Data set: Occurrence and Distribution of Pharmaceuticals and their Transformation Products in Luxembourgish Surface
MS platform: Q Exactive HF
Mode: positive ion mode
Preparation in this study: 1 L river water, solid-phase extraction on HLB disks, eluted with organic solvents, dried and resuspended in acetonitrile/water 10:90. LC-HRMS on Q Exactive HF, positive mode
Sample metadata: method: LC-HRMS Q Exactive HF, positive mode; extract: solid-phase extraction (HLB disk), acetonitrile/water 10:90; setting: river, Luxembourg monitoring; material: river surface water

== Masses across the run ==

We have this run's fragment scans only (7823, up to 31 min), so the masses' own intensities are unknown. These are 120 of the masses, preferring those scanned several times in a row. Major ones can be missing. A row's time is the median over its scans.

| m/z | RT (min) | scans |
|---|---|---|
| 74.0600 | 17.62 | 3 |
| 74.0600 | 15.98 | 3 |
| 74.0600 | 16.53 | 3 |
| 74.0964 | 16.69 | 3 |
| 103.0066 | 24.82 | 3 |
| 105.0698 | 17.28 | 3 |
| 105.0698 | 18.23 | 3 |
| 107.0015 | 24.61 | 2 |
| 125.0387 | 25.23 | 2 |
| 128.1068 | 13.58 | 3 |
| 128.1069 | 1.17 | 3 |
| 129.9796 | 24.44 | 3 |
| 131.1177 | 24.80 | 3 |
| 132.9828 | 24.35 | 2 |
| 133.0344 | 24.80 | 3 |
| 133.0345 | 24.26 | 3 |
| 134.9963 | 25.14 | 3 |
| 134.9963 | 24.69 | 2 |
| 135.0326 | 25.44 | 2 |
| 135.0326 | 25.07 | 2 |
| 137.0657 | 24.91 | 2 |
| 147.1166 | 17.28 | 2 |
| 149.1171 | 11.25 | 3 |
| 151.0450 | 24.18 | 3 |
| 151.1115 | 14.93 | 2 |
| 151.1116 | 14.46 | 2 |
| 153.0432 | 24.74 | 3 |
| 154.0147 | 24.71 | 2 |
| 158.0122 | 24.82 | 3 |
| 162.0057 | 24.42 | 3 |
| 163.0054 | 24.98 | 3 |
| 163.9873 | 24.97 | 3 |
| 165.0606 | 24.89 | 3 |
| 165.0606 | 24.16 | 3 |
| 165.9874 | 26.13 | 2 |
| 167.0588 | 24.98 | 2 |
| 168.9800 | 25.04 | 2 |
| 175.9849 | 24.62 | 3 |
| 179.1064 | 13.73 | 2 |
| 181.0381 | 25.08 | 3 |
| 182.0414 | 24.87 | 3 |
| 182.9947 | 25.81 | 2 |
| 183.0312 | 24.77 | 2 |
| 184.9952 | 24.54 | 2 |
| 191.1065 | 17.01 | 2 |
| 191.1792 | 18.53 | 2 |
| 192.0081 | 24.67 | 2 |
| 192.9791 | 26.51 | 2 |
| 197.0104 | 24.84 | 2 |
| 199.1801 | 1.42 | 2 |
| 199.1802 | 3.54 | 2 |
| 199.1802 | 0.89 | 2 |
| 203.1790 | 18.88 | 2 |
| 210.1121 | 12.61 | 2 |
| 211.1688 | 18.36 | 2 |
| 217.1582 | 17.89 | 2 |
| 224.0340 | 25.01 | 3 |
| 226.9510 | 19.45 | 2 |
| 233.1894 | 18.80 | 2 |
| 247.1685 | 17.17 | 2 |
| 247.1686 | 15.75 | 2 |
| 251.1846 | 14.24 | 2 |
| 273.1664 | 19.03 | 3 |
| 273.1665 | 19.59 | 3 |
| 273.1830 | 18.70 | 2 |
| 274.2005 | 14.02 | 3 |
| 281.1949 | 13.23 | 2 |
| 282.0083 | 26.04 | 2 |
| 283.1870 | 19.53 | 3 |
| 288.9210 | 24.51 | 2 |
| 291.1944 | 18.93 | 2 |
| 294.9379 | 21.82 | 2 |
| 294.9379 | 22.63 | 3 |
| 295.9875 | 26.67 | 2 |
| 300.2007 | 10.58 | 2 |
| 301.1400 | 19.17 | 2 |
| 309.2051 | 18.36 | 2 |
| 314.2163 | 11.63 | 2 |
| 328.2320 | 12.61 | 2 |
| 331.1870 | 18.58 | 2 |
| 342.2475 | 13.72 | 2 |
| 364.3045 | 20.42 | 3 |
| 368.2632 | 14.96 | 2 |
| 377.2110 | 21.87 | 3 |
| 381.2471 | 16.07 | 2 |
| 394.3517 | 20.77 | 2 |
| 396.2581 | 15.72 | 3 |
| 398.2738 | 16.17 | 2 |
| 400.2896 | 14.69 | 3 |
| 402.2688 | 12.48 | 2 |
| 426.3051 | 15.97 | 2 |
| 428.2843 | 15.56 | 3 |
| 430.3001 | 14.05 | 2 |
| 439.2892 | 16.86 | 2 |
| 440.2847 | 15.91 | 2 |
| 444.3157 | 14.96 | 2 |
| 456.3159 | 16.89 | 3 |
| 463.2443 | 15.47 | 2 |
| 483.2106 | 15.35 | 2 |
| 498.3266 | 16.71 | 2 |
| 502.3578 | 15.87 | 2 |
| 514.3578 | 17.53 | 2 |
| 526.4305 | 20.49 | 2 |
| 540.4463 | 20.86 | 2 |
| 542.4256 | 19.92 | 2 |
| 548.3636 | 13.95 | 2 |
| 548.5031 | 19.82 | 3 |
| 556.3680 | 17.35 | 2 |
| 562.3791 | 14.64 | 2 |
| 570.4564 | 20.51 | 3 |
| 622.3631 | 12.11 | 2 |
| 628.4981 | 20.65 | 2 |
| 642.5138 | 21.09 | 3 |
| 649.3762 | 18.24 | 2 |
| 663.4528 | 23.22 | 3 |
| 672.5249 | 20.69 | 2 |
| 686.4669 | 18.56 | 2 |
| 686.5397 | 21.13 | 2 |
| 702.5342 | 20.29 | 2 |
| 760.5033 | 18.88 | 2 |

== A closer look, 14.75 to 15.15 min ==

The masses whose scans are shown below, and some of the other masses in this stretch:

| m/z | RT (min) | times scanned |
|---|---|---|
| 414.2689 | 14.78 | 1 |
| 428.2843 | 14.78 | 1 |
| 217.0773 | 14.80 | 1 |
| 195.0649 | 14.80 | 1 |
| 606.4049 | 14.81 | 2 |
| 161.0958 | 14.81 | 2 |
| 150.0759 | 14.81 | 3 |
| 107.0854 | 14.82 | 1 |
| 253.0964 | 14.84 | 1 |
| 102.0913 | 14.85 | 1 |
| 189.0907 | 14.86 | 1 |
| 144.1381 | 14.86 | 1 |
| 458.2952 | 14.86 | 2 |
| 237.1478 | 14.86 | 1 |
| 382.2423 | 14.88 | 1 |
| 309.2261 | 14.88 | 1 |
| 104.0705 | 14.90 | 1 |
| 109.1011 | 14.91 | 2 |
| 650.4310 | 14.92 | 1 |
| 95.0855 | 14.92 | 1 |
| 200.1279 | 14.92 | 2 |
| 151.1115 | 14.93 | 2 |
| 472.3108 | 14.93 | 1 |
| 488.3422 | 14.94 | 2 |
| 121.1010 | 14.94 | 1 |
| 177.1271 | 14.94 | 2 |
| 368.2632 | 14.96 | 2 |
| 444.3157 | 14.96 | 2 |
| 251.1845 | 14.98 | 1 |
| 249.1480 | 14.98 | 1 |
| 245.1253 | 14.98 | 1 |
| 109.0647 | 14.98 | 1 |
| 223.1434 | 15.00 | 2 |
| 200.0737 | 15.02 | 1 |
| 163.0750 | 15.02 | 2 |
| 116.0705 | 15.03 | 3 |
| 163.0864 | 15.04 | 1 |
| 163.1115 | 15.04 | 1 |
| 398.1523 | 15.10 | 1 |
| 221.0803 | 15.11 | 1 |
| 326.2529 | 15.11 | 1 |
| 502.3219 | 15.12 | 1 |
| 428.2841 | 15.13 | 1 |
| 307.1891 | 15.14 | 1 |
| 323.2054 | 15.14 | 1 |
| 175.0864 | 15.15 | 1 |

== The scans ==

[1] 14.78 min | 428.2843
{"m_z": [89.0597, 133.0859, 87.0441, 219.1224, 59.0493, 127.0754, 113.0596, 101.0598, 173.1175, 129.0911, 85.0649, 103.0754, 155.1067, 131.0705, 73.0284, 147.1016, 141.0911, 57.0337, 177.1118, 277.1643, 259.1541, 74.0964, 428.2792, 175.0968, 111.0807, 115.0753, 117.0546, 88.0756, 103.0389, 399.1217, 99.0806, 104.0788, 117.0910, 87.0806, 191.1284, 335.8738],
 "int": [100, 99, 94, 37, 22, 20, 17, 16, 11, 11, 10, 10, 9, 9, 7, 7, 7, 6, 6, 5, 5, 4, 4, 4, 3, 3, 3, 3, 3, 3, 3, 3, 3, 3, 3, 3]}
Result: Ion formula probably C19H42NO9+.
Ranked candidates for C19H38O9 [M+NH4]+: C=CCOCCOCCOCCOCCOCCOCCOCCOCCO: 0.26 | other: 0.74
Peak formulas, by exact mass: 219.1224 C10H19O5+ | 177.1118 C8H17O4+ | 173.1175 C9H17O3+ | 155.1067 C9H15O2+ | 147.1016 C7H15O3+ | 141.0911 C8H13O2+ | 133.0859 C6H13O3+ | 131.0705 C6H11O3+ | 129.0911 C7H13O2+ | 127.0754 C7H11O2+ | 113.0596 C6H9O2+ | 103.0754 C5H11O2+ | 101.0598 C5H9O2+ | 89.0597 C4H9O2+ | 87.0441 C4H7O2+ | 85.0649 C5H9O+ | 73.0284 C3H5O2+ | 59.0493 C3H7O+ | 57.0337 C3H5O+

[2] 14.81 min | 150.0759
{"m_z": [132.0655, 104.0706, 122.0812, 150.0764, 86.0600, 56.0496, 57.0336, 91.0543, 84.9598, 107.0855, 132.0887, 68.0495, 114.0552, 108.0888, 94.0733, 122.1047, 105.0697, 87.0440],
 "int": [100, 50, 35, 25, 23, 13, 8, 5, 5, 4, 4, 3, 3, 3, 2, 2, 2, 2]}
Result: C5H12NO4+; most likely C5H11NO4 as [M+H]+. No structure assigned.
Ranked candidates for C5H11NO4 [M+H]+: N-[1,3-dihydroxy-2-(hydroxymethyl)propan-2-yl]formamide, O=CNC(CO)(CO)CO: 0.48 | N-(2,3,4-trihydroxybutyl)formamide, O=CNCC(O)C(O)CO: 0.10 | other: 0.42
Peak formulas, by exact mass: 150.0764 precursor | 132.0655 C5H10NO3+ (H2O lost) | 122.0812 C4H12NO3+ (CO lost) | 104.0706 C4H10NO2+ (CH2O2 lost) | 86.0600 C4H8NO+ (CH2O2 + H2O lost) | 57.0336 C3H5O+ (C2H7NO3 lost) | 56.0496 C3H6N+ (C2H6O4 lost)

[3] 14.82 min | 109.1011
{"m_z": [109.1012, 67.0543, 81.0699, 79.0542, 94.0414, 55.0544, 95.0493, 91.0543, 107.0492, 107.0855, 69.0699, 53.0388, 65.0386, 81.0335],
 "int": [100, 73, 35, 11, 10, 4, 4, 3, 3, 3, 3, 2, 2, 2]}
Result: The ion is C8H13+. May be an in-source fragment.
Peak formulas, by exact mass: 109.1012 precursor | 81.0699 C6H9+ (C2H4 lost) | 79.0542 C6H7+ (C2H6 lost) | 67.0543 C5H7+ (C3H6 lost) | 55.0544 C4H7+ (C4H6 lost)

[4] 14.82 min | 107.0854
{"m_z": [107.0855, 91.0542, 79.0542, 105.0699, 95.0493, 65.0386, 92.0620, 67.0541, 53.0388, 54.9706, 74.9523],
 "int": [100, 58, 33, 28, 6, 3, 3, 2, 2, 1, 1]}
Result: The ion is C8H11+.
Ranked candidates for C8H12O [M+H-H2O]+: 2,5-dimethylcyclohexa-2,4-dien-1-ol, CC1=CC=C(C)C(O)C1: 0.07 | 1,5-dimethylcyclohexa-2,4-dien-1-ol, CC1=CC=CC(C)(O)C1: 0.06 | 1,4-dimethylcyclohexa-2,4-dien-1-ol, CC1=CCC(C)(O)C=C1: 0.05 | other: 0.82
Peak formulas, by exact mass: 107.0855 precursor | 91.0542 C7H7+ (CH4 lost) | 79.0542 C6H7+ (C2H4 lost) | 65.0386 C5H5+ (C3H6 lost)

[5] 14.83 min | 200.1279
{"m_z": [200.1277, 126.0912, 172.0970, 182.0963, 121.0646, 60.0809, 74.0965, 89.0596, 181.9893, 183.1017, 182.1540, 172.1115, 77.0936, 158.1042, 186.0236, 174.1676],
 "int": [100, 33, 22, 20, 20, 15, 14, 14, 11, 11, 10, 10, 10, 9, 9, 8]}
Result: The ion is C10H18NO3+.
Peak formulas, by exact mass: 200.1277 precursor | 183.1017 C10H15O3+ (NH3 lost) | 172.0970 C8H14NO3+ (C2H4 lost) | 126.0912 C7H12NO+ (C3H6O2 lost) | 121.0646 C8H9O+ | 89.0596 C4H9O2+ (C6H9NO lost) | 74.0965 C4H12N+ (C6H6O3 lost) | 60.0809 C3H10N+ (C7H8O3 lost)

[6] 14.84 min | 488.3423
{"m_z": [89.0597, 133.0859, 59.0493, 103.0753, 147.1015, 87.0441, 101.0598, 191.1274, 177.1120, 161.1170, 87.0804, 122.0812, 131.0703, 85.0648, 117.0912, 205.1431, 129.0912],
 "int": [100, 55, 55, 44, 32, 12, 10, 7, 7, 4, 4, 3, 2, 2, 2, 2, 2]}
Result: C22H50NO10+; most likely C22H46O10 as [M+NH4]+. No structure assigned. Class: Organooxygen compounds.
Ranked candidates for C22H46O10 [M+NH4]+: CCCOCCOCCOCCOCCOCCOCCOCCOCCOCCOC: 0.28 | COCCOCCOCCOCCOCCOCCOCCOCCOCCOC(C)C: 0.11 | other: 0.61
Peak formulas, by exact mass: 191.1274 C9H19O4+ | 177.1120 C8H17O4+ | 161.1170 C8H17O3+ | 147.1015 C7H15O3+ | 133.0859 C6H13O3+ | 103.0753 C5H11O2+ | 101.0598 C5H9O2+ | 89.0597 C4H9O2+ | 87.0441 C4H7O2+ | 59.0493 C3H7O+

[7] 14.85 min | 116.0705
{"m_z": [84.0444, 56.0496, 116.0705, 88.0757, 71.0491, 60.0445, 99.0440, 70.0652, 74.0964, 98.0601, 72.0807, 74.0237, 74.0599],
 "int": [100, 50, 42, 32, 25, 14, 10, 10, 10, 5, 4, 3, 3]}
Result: The ion is C5H10NO2+.
Peak formulas, by exact mass: 116.0705 precursor | 99.0440 C5H7O2+ (NH3 lost) | 98.0601 C5H8NO+ (H2O lost) | 88.0757 C4H10NO+ (CO lost) | 84.0444 C4H6NO+ (CH4O lost) | 72.0807 C4H10N+ (CO2 lost) | 71.0491 C4H7O+ (CH3NO lost) | 70.0652 C4H8N+ (CH2O2 lost) | 60.0445 C2H6NO+ (C3H4O lost) | 56.0496 C3H6N+ (C2H4O2 lost)

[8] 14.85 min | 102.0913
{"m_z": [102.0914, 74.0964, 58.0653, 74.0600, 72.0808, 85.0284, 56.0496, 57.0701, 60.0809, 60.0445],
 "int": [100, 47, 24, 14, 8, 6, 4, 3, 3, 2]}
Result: The ion is C5H12NO+.
Peak formulas, by exact mass: 102.0914 precursor | 74.0964 C4H12N+ (CO lost) | 74.0600 C3H8NO+ (C2H4 lost) | 72.0808 C4H10N+ (CH2O lost) | 60.0809 C3H10N+ (C2H2O lost) | 60.0445 C2H6NO+ (C3H6 lost) | 58.0653 C3H8N+ (C2H4O lost) | 57.0701 C4H9+ (CH3NO lost) | 56.0496 C3H6N+ (C2H6O lost)

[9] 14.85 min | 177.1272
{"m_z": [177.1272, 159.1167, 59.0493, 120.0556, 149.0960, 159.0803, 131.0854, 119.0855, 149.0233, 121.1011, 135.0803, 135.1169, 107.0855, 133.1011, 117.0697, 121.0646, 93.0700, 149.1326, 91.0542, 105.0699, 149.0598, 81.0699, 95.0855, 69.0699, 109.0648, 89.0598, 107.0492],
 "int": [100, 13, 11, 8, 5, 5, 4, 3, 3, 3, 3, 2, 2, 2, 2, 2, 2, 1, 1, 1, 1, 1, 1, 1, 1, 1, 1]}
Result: The ion is C12H17O+.
Peak formulas, by exact mass: 177.1272 precursor | 159.1167 C12H15+ (H2O lost) | 149.1326 C11H17+ (CO lost) | 149.0960 C10H13O+ (C2H4 lost) | 135.1169 C10H15+ (C2H2O lost) | 135.0803 C9H11O+ (C3H6 lost) | 133.1011 C10H13+ (C2H4O lost) | 131.0854 C10H11+ (C2H6O lost) | 121.1011 C9H13+ (C3H4O lost) | 121.0646 C8H9O+ (C4H8 lost) | 119.0855 C9H11+ (C3H6O lost) | 117.0697 C9H9+ (C3H8O lost) | 109.0648 C7H9O+ (C5H8 lost) | 107.0855 C8H11+ (C4H6O lost) | 105.0699 C8H9+ (C4H8O lost) | 95.0855 C7H11+ (C5H6O lost) | 93.0700 C7H9+ (C5H8O lost) | 91.0542 C7H7+ (C5H10O lost) | 81.0699 C6H9+ (C6H8O lost) | 69.0699 C5H9+ (C7H8O lost) | 59.0493 C3H7O+ (C9H10 lost)

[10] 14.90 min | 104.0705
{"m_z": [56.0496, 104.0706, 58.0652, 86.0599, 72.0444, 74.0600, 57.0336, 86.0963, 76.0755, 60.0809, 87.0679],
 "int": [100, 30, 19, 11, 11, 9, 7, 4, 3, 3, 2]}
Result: The ion is C4H10NO2+.
Peak formulas, by exact mass: 104.0706 precursor | 86.0599 C4H8NO+ (H2O lost) | 74.0600 C3H8NO+ (CH2O lost) | 72.0444 C3H6NO+ (CH4O lost) | 58.0652 C3H8N+ (CH2O2 lost) | 57.0336 C3H5O+ (CH5NO lost) | 56.0496 C3H6N+ (CH4O2 lost)

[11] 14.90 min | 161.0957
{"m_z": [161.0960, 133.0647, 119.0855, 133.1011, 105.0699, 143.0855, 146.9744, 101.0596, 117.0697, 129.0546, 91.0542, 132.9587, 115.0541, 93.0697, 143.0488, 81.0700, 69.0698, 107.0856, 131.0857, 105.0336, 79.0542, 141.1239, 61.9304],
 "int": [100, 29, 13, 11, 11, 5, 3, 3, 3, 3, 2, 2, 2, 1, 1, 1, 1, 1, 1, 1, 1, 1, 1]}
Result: The ion is C11H13O+.
Peak formulas, by exact mass: 161.0960 precursor | 143.0855 C11H11+ (H2O lost) | 133.1011 C10H13+ (CO lost) | 133.0647 C9H9O+ (C2H4 lost) | 119.0855 C9H11+ (C2H2O lost) | 117.0697 C9H9+ (C2H4O lost) | 115.0541 C9H7+ (C2H6O lost) | 105.0699 C8H9+ (C3H4O lost) | 93.0697 C7H9+ (C4H4O lost) | 91.0542 C7H7+ (C4H6O lost)

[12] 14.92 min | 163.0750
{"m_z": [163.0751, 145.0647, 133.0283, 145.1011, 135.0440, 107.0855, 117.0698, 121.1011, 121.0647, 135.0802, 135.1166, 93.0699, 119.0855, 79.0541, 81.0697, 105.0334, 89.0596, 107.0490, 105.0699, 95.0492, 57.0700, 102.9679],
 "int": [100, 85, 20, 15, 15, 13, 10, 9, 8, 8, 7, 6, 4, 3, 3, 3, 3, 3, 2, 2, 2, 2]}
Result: The ion is C10H11O2+.
Peak formulas, by exact mass: 163.0751 precursor | 145.0647 C10H9O+ (H2O lost) | 135.0802 C9H11O+ (CO lost) | 135.0440 C8H7O2+ (C2H4 lost) | 133.0283 C8H5O2+ (C2H6 lost) | 121.0647 C8H9O+ (C2H2O lost) | 119.0855 C9H11+ (CO2 lost) | 117.0698 C9H9+ (CH2O2 lost) | 107.0855 C8H11+ (C2O2 lost) | 93.0699 C7H9+ (C3H2O2 lost)

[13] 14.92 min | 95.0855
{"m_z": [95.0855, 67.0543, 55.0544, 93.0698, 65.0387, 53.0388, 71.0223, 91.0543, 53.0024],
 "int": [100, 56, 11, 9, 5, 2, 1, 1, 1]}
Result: The ion is C7H11+.
Ranked candidates for C7H12O [M+H-H2O]+: 2E,4Z-Heptadien-1-ol, CCC=CC=CCO: 0.11 | other: 0.89
Peak formulas, by exact mass: 95.0855 precursor | 67.0543 C5H7+ (C2H4 lost) | 65.0387 C5H5+ (C2H6 lost) | 55.0544 C4H7+ (C3H4 lost)

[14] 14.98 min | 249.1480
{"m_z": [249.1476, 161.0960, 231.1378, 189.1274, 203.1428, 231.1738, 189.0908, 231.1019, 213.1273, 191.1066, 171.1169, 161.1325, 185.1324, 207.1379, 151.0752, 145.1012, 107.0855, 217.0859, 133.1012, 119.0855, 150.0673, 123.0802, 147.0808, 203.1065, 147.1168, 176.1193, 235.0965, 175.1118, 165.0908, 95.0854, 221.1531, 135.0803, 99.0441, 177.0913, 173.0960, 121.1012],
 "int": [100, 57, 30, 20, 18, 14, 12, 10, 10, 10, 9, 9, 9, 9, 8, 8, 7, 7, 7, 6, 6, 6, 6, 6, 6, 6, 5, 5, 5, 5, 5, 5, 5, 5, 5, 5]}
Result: C15H21O3+; most likely C15H20O3 as [M+H]+. No structure assigned. Class: Prenol lipids.
Peak formulas, by exact mass: 249.1476 precursor | 231.1378 C15H19O2+ (H2O lost) | 221.1531 C14H21O2+ (CO lost) | 213.1273 C15H17O+ (2 H2O lost) | 207.1379 C13H19O2+ (C2H2O lost) | 203.1428 C14H19O+ (CH2O2 lost) | 203.1065 C13H15O2+ (C2H6O lost) | 191.1066 C12H15O2+ (C3H6O lost) | 189.1274 C13H17O+ (C2H4O2 lost) | 189.0908 C12H13O2+ (C3H8O lost) | 185.1324 C14H17+ (CH2O2 + H2O lost) | 177.0913 C11H13O2+ (C4H8O lost) | 175.1118 C12H15O+ (C3H6O2 lost) | 173.0960 C12H13O+ (C3H8O2 lost) | 171.1169 C13H15+ (C2H6O3 lost) | 165.0908 C10H13O2+ (C5H8O lost) | 161.1325 C12H17+ (C3H4O3 lost) | 161.0960 C11H13O+ (C4H8O2 lost) | 151.0752 C9H11O2+ (C6H10O lost) | 150.0673 C9H10O2+• | 147.1168 C11H15+ (C4H6O3 lost) | 147.0808 C10H11O+ (C5H10O2 lost) | 145.1012 C11H13+ (C4H8O3 lost) | 135.0803 C9H11O+ (C6H10O2 lost) | 133.1012 C10H13+ (C5H8O3 lost) | 123.0802 C8H11O+ (C7H10O2 lost) | 121.1012 C9H13+ (C6H8O3 lost) | 119.0855 C9H11+ (C6H10O3 lost) | 107.0855 C8H11+ (C7H10O3 lost) | 99.0441 C5H7O2+ (C10H14O lost) | 95.0854 C7H11+ (C8H10O3 lost)

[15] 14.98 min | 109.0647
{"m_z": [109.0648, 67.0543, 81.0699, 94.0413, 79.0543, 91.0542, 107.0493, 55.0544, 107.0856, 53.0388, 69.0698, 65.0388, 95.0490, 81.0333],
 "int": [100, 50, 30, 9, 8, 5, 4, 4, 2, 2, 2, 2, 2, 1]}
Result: The ion is C7H9O+.
Peak formulas, by exact mass: 109.0648 precursor | 94.0413 C6H6O+• | 91.0542 C7H7+ (H2O lost) | 81.0699 C6H9+ (CO lost) | 79.0543 C6H7+ (CH2O lost) | 67.0543 C5H7+ (C2H2O lost) | 55.0544 C4H7+ (C3H2O lost)

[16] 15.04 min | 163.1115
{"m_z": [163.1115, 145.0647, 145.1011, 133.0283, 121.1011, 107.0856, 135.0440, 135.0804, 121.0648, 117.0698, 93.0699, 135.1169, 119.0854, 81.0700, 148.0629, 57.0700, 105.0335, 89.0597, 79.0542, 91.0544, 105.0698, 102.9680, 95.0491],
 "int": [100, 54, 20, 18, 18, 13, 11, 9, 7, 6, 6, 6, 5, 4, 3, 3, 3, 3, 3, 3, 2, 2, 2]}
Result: The ion is C11H15O+.
Peak formulas, by exact mass: 163.1115 precursor | 145.1011 C11H13+ (H2O lost) | 135.1169 C10H15+ (CO lost) | 135.0804 C9H11O+ (C2H4 lost) | 121.1011 C9H13+ (C2H2O lost) | 121.0648 C8H9O+ (C3H6 lost) | 119.0854 C9H11+ (C2H4O lost) | 117.0698 C9H9+ (C2H6O lost) | 107.0856 C8H11+ (C3H4O lost) | 105.0698 C8H9+ (C3H6O lost) | 105.0335 C7H5O+ (C4H10 lost) | 93.0699 C7H9+ (C4H6O lost) | 91.0544 C7H7+ (C4H8O lost) | 81.0700 C6H9+ (C5H6O lost) | 79.0542 C6H7+ (C5H8O lost) | 57.0700 C4H9+ (C7H6O lost)

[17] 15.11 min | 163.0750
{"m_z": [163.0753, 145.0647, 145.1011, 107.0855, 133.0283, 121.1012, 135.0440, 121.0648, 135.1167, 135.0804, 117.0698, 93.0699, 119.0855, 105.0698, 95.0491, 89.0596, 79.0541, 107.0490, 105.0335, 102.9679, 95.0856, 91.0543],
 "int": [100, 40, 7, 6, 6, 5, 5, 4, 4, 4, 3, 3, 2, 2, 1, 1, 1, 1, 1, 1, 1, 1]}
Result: C10H11O2+; most likely C10H10O2 as [M+H]+. No structure assigned.
Peak formulas, by exact mass: 163.0753 precursor | 145.0647 C10H9O+ (H2O lost) | 135.0804 C9H11O+ (CO lost) | 135.0440 C8H7O2+ (C2H4 lost) | 133.0283 C8H5O2+ (C2H6 lost) | 121.0648 C8H9O+ (C2H2O lost) | 119.0855 C9H11+ (CO2 lost) | 117.0698 C9H9+ (CH2O2 lost) | 107.0855 C8H11+ (C2O2 lost) | 93.0699 C7H9+ (C3H2O2 lost)

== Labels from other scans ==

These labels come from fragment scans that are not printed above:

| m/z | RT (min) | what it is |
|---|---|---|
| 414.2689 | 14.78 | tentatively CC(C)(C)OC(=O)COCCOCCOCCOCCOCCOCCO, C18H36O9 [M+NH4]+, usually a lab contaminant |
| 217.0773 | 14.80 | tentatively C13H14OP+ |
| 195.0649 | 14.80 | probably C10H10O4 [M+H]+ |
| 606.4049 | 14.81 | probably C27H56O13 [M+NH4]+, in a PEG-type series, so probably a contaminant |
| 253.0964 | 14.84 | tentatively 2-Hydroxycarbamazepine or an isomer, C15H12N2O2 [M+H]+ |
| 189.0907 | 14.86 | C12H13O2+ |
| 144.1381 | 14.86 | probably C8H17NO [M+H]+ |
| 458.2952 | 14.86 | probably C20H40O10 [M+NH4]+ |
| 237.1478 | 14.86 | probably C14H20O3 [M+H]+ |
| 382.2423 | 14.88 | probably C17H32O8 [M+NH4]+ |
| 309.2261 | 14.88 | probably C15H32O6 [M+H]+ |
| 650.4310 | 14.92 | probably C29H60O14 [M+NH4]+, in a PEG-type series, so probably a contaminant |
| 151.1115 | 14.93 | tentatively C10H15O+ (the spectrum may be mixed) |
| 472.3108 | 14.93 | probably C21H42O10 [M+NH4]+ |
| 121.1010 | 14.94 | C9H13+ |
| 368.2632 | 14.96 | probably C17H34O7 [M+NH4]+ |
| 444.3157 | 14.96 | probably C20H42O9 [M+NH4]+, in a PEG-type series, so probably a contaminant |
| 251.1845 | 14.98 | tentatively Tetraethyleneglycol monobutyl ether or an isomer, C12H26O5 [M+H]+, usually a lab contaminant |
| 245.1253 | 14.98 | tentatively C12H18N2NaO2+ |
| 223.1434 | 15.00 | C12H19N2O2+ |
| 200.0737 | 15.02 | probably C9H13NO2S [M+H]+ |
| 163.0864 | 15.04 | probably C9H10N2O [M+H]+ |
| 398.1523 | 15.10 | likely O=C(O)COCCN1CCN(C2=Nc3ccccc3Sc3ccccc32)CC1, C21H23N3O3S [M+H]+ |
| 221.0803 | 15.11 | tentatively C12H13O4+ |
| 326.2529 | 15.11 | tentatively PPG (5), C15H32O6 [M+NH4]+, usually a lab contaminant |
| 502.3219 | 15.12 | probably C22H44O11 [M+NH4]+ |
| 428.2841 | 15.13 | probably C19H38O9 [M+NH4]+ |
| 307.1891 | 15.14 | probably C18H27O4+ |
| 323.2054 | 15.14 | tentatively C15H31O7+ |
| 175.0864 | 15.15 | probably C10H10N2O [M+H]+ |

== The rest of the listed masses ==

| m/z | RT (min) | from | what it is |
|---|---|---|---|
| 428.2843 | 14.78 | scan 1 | tentatively C19H42NO9+ |
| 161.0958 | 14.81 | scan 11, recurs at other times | C11H13O+ (perhaps background, or a peak's tail) |
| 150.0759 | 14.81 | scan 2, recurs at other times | probably C5H11NO4 [M+H]+ (perhaps background, or a peak's tail) |
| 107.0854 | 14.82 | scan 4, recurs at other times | C8H11+ (perhaps background, or a peak's tail) |
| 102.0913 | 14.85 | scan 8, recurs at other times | C5H12NO+ (perhaps background, or a peak's tail) |
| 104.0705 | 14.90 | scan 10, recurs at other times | C4H10NO2+ (perhaps background, or a peak's tail) |
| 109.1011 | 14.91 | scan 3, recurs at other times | C8H13+ (perhaps background, or a peak's tail) |
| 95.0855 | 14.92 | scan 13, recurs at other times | C7H11+ (perhaps background, or a peak's tail) |
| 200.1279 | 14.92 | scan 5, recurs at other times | C10H18NO3+ (perhaps background, or a peak's tail) |
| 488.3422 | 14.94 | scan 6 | probably C22H46O10 [M+NH4]+, in a PEG-type series, so probably a contaminant |
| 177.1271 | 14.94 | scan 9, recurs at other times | C12H17O+ (perhaps background, or a peak's tail) |
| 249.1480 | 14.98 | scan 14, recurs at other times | probably C15H20O3 [M+H]+ (perhaps background, or a peak's tail) |
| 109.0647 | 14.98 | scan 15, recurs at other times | C7H9O+ (perhaps background, or a peak's tail) |
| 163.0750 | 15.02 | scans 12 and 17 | probably C10H10O2 [M+H]+ |
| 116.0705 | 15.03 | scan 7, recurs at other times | C5H10NO2+ (perhaps background, or a peak's tail) |
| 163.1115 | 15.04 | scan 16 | C11H15O+ |